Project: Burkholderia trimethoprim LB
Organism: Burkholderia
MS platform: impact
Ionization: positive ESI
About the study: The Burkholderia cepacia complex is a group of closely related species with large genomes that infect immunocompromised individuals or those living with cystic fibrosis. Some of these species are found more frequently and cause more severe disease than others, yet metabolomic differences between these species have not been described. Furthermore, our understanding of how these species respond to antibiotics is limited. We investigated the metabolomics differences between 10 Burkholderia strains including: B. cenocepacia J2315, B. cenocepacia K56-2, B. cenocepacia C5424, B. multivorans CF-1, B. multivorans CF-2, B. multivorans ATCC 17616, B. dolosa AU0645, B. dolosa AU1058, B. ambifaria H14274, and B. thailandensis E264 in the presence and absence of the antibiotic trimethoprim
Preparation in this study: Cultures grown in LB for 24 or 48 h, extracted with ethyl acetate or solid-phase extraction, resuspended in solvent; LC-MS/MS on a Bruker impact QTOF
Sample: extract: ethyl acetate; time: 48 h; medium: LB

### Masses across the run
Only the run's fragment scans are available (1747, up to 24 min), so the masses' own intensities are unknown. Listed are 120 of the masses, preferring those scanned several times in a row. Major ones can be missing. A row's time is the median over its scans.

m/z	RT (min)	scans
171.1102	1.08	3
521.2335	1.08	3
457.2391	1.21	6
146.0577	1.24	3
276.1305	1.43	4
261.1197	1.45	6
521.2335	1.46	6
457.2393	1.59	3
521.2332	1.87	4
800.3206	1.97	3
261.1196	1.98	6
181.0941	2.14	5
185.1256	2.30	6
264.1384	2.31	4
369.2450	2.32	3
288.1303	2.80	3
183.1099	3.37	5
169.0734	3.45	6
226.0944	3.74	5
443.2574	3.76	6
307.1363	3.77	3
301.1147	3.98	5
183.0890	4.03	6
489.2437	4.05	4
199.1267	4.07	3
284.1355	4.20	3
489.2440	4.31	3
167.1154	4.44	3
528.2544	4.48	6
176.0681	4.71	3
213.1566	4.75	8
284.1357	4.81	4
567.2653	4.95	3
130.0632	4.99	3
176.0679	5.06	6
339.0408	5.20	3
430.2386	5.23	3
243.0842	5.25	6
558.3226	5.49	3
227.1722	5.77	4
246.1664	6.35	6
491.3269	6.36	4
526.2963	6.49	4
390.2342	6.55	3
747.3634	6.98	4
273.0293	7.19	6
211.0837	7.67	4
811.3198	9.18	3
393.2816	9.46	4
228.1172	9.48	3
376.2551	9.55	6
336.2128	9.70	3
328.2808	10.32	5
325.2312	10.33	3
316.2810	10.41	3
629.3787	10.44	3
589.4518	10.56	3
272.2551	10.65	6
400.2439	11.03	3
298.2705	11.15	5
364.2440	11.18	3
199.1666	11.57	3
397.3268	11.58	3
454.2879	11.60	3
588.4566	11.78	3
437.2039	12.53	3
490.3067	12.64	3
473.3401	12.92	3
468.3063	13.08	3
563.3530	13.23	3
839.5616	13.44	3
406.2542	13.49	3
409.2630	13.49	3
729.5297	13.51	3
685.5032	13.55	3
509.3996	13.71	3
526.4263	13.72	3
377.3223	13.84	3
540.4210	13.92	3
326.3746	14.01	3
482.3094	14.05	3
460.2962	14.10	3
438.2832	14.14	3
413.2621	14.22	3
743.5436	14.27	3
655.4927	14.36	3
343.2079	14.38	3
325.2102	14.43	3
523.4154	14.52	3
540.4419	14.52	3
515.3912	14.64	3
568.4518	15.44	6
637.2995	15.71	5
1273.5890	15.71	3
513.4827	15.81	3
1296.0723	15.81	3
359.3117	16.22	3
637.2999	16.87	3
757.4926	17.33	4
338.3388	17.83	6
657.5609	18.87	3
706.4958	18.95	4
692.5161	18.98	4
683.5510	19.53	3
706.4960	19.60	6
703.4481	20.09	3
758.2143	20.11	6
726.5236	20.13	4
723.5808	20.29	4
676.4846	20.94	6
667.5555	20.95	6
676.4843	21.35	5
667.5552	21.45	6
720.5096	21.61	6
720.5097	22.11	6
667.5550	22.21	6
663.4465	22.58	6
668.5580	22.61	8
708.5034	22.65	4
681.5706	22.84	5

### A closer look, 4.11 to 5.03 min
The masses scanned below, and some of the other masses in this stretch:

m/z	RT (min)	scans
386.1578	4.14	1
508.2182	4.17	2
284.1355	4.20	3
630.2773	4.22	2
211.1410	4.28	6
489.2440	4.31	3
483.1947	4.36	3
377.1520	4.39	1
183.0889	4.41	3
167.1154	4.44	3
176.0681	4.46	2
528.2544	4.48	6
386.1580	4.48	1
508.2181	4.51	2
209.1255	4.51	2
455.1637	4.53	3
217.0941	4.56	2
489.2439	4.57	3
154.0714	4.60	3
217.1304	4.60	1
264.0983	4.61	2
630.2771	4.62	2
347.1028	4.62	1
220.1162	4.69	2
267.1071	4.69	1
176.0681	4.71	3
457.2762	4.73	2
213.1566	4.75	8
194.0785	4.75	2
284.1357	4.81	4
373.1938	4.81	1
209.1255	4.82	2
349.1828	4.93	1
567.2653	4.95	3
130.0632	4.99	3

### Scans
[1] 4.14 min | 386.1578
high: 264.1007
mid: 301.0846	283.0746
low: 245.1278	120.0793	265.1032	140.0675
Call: Tentative formulas, best first: C19H25NNaO6+, score 0.14. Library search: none.

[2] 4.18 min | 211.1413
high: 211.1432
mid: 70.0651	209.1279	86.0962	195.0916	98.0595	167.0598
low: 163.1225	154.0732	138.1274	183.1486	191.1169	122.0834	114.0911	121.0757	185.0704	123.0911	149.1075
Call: [M+H]+ of C11H18N2O2; a weak lead is Cyclo(proline-leucine), CC(C)CC1NC(=O)C2CCCN2C1=O or something close to it. Estimated probability 0.59. Class: Carboxylic acids and derivatives.
Annotated peaks: 70.0651 = C4H8N+; 86.0962 = C5H12N+; 98.0595 = C5H8NO+; 114.0911 = C6H12NO+ loss of C5H7NO; 121.0757 = C7H9N2+ loss of C4H10O2; 123.0911 = C7H11N2+ loss of C4H8O2; 138.1274 = C9H16N+ loss of C2H3NO2; 149.1075 = C9H13N2+ loss of C2H6O2; 163.1225 = C10H15N2+ loss of CH4O2; 183.1486 = C10H19N2O+ loss of CO; 211.1432 = precursor

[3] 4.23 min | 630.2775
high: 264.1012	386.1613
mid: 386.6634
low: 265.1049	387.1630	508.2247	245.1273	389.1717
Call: Ion formula probably C25H45N5NaO10S+. This ion alone may not settle the call. Estimated probability 0.54.

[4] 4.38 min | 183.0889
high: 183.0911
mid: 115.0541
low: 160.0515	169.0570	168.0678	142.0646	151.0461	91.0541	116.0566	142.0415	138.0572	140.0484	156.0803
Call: Fragments with one fitting formula: 115.0541 C9H7+, 91.0541 C7H7+. Formula: undetermined. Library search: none.

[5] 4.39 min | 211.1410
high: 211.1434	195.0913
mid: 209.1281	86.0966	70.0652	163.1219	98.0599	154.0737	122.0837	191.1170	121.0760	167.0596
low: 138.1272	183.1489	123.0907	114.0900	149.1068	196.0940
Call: Likely formula C11H18N2O2 ([M+H]+, ion C11H19N2O2+).

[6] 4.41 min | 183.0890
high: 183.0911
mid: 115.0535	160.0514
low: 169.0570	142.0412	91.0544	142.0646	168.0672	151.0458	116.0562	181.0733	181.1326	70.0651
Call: Fragments with one fitting formula: 91.0544 C7H7+, 70.0651 C4H8N+. Formula: undetermined. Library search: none.

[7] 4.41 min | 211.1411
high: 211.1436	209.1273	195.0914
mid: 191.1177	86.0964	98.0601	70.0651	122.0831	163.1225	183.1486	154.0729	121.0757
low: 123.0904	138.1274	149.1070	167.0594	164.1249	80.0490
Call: Likely formula C11H18N2O2 ([M+H]+, ion C11H19N2O2+). Estimated probability 0.81. Class: Carboxylic acids and derivatives.
Candidates for C11H18N2O2 [M+H]+, with the chance of each: Cyclo(proline-leucine), CC(C)CC1NC(=O)C2CCCN2C1=O (0.23); none of these (0.77)
Annotated peaks: 70.0651 = C4H8N+; 80.0490 = C5H6N+; 86.0964 = C5H12N+; 98.0601 = C5H8NO+; 121.0757 = C7H9N2+ loss of C4H10O2; 123.0904 = C7H11N2+ loss of C4H8O2; 138.1274 = C9H16N+ loss of C2H3NO2; 149.1070 = C9H13N2+ loss of C2H6O2; 163.1225 = C10H15N2+ loss of CH4O2; 183.1486 = C10H19N2O+ loss of CO; 211.1436 = precursor

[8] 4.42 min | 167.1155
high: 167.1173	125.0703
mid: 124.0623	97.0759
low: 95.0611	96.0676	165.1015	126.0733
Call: Fragments with one fitting formula: 97.0759 C5H9N2+, 95.0611 C5H7N2+. Formula: undetermined. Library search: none.

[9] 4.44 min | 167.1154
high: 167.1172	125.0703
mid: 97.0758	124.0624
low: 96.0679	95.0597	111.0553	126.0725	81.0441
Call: Fragments with one fitting formula: 97.0758 C5H9N2+. Formula: undetermined. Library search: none.

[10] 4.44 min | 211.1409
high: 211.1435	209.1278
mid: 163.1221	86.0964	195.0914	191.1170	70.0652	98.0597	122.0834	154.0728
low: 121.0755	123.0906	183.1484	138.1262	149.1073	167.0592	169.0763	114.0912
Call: Likely formula C11H18N2O2 ([M+H]+, ion C11H19N2O2+). Estimated probability 0.81. Class: Carboxylic acids and derivatives.
Candidates for C11H18N2O2 [M+H]+, with the chance of each: Cyclo(proline-leucine), CC(C)CC1NC(=O)C2CCCN2C1=O (0.23); none of these (0.77)
Annotated peaks: 70.0652 = C4H8N+; 86.0964 = C5H12N+; 98.0597 = C5H8NO+; 114.0912 = C6H12NO+ loss of C5H7NO; 121.0755 = C7H9N2+ loss of C4H10O2; 123.0906 = C7H11N2+ loss of C4H8O2; 138.1262 = C9H16N+ loss of C2H3NO2; 149.1073 = C9H13N2+ loss of C2H6O2; 163.1221 = C10H15N2+ loss of CH4O2; 183.1484 = C10H19N2O+ loss of CO; 211.1435 = precursor

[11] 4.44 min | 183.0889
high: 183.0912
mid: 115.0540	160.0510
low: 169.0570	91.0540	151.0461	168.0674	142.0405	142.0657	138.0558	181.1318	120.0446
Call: Fragments with one fitting formula: 138.0558 C7H8NO2+, 115.0540 C9H7+, 91.0540 C7H7+. Formula: undetermined. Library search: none.

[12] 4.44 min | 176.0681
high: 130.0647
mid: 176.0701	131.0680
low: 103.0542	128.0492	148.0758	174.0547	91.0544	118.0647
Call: Formula: undetermined. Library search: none.

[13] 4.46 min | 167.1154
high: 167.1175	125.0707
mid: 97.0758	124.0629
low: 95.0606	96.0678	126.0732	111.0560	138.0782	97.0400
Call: Fragments with one fitting formula: 97.0758 C5H9N2+, 95.0606 C5H7N2+. Formula: undetermined. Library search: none.

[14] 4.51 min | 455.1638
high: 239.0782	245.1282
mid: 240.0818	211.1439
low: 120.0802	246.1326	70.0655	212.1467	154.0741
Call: Ion formula probably C24H24N4NaO4+. Estimated probability 0.58.
Annotated peaks: 120.0802 = C8H10N+

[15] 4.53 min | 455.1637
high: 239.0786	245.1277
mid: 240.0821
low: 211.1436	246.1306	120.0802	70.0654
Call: Ion formula probably C24H24N4NaO4+. Estimated probability 0.58.
Annotated peaks: 120.0802 = C8H10N+

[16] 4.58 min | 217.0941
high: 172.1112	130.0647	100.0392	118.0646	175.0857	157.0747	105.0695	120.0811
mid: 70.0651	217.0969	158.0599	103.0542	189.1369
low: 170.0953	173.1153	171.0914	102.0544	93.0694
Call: Likely formula C12H12N2O2 ([M+H]+, ion C12H13N2O2+). Estimated probability 0.86.
Candidates for C12H12N2O2 [M+H]+, with the chance of each: N-Acetyl-beta-oxotryptamine, CC(=O)NCC(=O)c1c[nH]c2ccccc12 (0.14); none of these (0.86)
Annotated peaks: 70.0651 = C4H8N+; 93.0694 = C7H9+; 100.0392 = C4H6NO2+; 102.0544 = C4H8NO2+; 103.0542 = C8H7+; 105.0695 = C8H9+; 118.0646 = C8H8N+ loss of C4H5NO2; 120.0811 = C8H10N+ loss of C4H3NO2; 130.0647 = C9H8N+ loss of C3H5NO2; 157.0747 = C10H9N2+ loss of C2H4O2; 158.0599 = C10H8NO+ loss of C2H5NO; 171.0914 = C11H11N2+ loss of CH2O2; 175.0857 = C10H11N2O+ loss of C2H2O; 217.0969 = precursor

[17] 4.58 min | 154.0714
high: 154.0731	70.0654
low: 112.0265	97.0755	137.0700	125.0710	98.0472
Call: Tentative formulas, best first: C4H12NO5+, score 0.09. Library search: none.

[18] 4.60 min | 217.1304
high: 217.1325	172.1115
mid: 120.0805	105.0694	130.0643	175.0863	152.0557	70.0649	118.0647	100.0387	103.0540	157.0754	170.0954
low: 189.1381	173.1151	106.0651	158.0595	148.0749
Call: Fragments with one fitting formula: 120.0805 C8H10N+, 106.0651 C7H8N+, 70.0649 C4H8N+. Formula: undetermined. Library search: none.

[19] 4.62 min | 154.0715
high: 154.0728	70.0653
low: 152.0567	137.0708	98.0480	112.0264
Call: Ion formula probably C5H8N5O+. Estimated probability 0.51.
Candidates for C5H7N5O [M+H]+, with the chance of each: Hydracarbazine, NNc1ccc(C(N)=O)nn1 (0.26); none of these (0.74)

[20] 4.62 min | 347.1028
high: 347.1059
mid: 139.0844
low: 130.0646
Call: Ion formula probably C15H20N2NaO4S+. This ion alone may not settle the call. Estimated probability 0.53.
Annotated peaks: 130.0646 = C9H8N+; 139.0844 = C5H12N2NaO+; 347.1059 = precursor

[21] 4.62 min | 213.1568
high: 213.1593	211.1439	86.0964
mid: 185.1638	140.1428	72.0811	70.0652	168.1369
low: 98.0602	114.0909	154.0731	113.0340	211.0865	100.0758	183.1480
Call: Ion formula C11H21N2O2+; adduct and structure open. Estimated probability 0.92. Class: Carboxylic acids and derivatives.
Annotated peaks: 70.0652 = C4H8N+; 72.0811 = C4H10N+; 86.0964 = C5H12N+; 98.0602 = C5H8NO+; 100.0758 = C5H10NO+; 113.0340 = C4H5N2O2+; 114.0909 = C6H12NO+ loss of C5H9NO; 140.1428 = C9H18N+ loss of C2H3NO2; 168.1369 = C10H18NO+ loss of CH3NO; 183.1480 = C10H19N2O+ loss of CH2O; 185.1638 = C10H21N2O+ loss of CO; 213.1593 = precursor

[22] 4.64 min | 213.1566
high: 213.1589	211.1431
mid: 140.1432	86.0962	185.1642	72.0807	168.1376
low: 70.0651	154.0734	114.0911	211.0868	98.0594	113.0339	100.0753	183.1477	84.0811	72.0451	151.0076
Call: Ion formula C11H21N2O2+; adduct and structure open. Estimated probability 0.92. Class: Carboxylic acids and derivatives.
Annotated peaks: 70.0651 = C4H8N+; 72.0451 = C3H6NO+; 72.0807 = C4H10N+; 84.0811 = C5H10N+; 86.0962 = C5H12N+; 98.0594 = C5H8NO+; 100.0753 = C5H10NO+; 113.0339 = C4H5N2O2+; 114.0911 = C6H12NO+ loss of C5H9NO; 140.1432 = C9H18N+ loss of C2H3NO2; 168.1376 = C10H18NO+ loss of CH3NO; 183.1477 = C10H19N2O+ loss of CH2O; 185.1642 = C10H21N2O+ loss of CO; 213.1589 = precursor

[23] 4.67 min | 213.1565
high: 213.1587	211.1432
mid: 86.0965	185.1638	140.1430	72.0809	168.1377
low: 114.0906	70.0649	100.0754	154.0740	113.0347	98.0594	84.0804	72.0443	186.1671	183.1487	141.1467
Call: Ion formula C11H21N2O2+; adduct and structure open. Estimated probability 0.92. Class: Carboxylic acids and derivatives.
Annotated peaks: 70.0649 = C4H8N+; 72.0443 = C3H6NO+; 72.0809 = C4H10N+; 84.0804 = C5H10N+; 86.0965 = C5H12N+; 98.0594 = C5H8NO+; 100.0754 = C5H10NO+; 113.0347 = C4H5N2O2+; 114.0906 = C6H12NO+ loss of C5H9NO; 140.1430 = C9H18N+ loss of C2H3NO2; 168.1377 = C10H18NO+ loss of CH3NO; 183.1487 = C10H19N2O+ loss of CH2O; 185.1638 = C10H21N2O+ loss of CO; 213.1587 = precursor

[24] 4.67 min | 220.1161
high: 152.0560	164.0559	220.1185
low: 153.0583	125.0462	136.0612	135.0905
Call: Likely formula C10H13N5O ([M+H]+, ion C10H14N5O+). Estimated probability 0.85.
Annotated peaks: 125.0462 = C4H5N4O+ loss of C6H9N; 136.0612 = C5H6N5+ loss of C5H8O; 152.0560 = C5H6N5O+ loss of C5H8; 164.0559 = C6H6N5O+ loss of C4H8; 220.1185 = precursor

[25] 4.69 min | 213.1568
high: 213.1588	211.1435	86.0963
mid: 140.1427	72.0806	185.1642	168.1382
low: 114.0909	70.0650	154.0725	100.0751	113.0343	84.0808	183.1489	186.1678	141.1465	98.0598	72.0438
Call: Ion formula C11H21N2O2+; adduct and structure open. Estimated probability 0.92. Class: Carboxylic acids and derivatives.
Annotated peaks: 70.0650 = C4H8N+; 72.0438 = C3H6NO+; 72.0806 = C4H10N+; 84.0808 = C5H10N+; 86.0963 = C5H12N+; 98.0598 = C5H8NO+; 100.0751 = C5H10NO+; 113.0343 = C4H5N2O2+; 114.0909 = C6H12NO+ loss of C5H9NO; 140.1427 = C9H18N+ loss of C2H3NO2; 168.1382 = C10H18NO+ loss of CH3NO; 183.1489 = C10H19N2O+ loss of CH2O; 185.1642 = C10H21N2O+ loss of CO; 213.1588 = precursor

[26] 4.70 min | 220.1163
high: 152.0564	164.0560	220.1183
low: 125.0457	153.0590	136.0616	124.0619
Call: Likely formula C10H13N5O ([M+H]+, ion C10H14N5O+). Estimated probability 0.85.
Annotated peaks: 125.0457 = C4H5N4O+ loss of C6H9N; 136.0616 = C5H6N5+ loss of C5H8O; 152.0564 = C5H6N5O+ loss of C5H8; 164.0560 = C6H6N5O+ loss of C4H8; 220.1183 = precursor

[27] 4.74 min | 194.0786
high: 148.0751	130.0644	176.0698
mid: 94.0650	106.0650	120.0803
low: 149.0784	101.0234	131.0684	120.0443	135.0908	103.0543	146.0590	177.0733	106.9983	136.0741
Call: [M+H]+ of C10H11NO3; best candidate, uncertain: 4-(2-aminophenyl)-4-oxobutanoic acid, Nc1ccccc1C(=O)CCC(=O)O. Estimated probability 0.54.
Candidates for C10H11NO3 [M+H]+, with the chance of each: 4-(2-aminophenyl)-4-oxobutanoic acid, Nc1ccccc1C(=O)CCC(=O)O (0.54); none of these (0.46)
Annotated peaks: 94.0650 = C6H8N+; 101.0234 = C4H5O3+ loss of C6H7N; 103.0543 = C8H7+ loss of C2H5NO3; 106.0650 = C7H8N+ loss of C3H4O3; 120.0443 = C7H6NO+ loss of C3H6O2; 120.0803 = C8H10N+ loss of C2H2O3; 130.0644 = C9H8N+ loss of CH2O2 + H2O; 136.0741 = C8H10NO+ loss of C2H2O2; 146.0590 = C9H8NO+ loss of CH4O2; 148.0751 = C9H10NO+ loss of CH2O2; 176.0698 = C10H10NO2+ loss of H2O

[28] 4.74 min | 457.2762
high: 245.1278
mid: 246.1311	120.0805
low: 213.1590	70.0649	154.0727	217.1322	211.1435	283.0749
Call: Fragments with one fitting formula: 120.0805 C8H10N+, 70.0649 C4H8N+. Formula: undetermined. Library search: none.

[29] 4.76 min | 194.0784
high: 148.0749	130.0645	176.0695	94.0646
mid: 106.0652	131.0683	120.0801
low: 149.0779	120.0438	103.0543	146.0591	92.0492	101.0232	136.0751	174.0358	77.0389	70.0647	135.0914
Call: Formula: undetermined. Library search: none.

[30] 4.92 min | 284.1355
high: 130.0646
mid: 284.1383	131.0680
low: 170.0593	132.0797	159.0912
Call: Formula: undetermined. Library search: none.

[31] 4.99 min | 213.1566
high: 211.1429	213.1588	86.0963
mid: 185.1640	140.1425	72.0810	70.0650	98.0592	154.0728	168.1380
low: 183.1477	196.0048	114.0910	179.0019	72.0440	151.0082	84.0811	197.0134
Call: Ion formula C11H21N2O2+; adduct and structure open. Estimated probability 0.92. Class: Carboxylic acids and derivatives.
Annotated peaks: 70.0650 = C4H8N+; 72.0440 = C3H6NO+; 72.0810 = C4H10N+; 84.0811 = C5H10N+; 86.0963 = C5H12N+; 98.0592 = C5H8NO+; 114.0910 = C6H12NO+ loss of C5H9NO; 140.1425 = C9H18N+ loss of C2H3NO2; 168.1380 = C10H18NO+ loss of CH3NO; 183.1477 = C10H19N2O+ loss of CH2O; 185.1640 = C10H21N2O+ loss of CO; 213.1588 = precursor

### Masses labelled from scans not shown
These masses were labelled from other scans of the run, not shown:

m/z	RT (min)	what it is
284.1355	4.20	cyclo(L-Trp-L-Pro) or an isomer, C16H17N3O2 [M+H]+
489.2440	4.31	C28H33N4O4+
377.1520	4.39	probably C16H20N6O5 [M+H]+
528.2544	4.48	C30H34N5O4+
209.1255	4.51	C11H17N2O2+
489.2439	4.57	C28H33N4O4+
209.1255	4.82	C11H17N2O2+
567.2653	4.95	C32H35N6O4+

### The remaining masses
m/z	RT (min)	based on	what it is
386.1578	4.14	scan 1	no label
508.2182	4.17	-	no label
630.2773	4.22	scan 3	tentatively C25H45N5NaO10S+
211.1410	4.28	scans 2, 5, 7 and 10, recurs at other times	tentatively Cyclo(proline-leucine) or an isomer, C11H18N2O2 [M+H]+ (perhaps background, or a peak's tail)
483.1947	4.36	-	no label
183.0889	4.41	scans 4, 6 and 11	no label
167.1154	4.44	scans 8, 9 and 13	no label
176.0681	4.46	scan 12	no label
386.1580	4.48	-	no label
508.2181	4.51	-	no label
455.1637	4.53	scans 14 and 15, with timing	probably [2M+Na]+ of the molecule that gives 217.0941 (C12H12N2O2)
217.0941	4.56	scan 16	probably C12H12N2O2 [M+H]+
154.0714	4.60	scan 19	tentatively C5H8N5O+
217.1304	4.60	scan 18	no label
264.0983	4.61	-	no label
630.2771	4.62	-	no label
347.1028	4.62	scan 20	tentatively C15H20N2NaO4S+
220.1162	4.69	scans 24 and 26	probably C10H13N5O [M+H]+
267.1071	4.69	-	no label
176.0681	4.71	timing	probably [M+H-H2O]+ of the molecule that gives 194.0785 (tentatively 4-(2-aminophenyl)-4-oxobutanoic acid)
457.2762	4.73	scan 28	no label
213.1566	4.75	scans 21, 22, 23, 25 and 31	C11H21N2O2+
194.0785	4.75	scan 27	tentatively 4-(2-aminophenyl)-4-oxobutanoic acid, C10H11NO3 [M+H]+
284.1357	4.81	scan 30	no label
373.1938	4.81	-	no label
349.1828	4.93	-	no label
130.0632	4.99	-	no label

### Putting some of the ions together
- At 4.56 min, 2 masses probably come from one molecule, C12H12N2O2: 217.0941 [M+H]+ and 455.1637 [2M+Na]+.
- At 4.75 min, 2 masses probably come from one molecule, tentatively 4-(2-aminophenyl)-4-oxobutanoic acid (C10H11NO3): 194.0785 [M+H]+ and 176.0681 [M+H-H2O]+.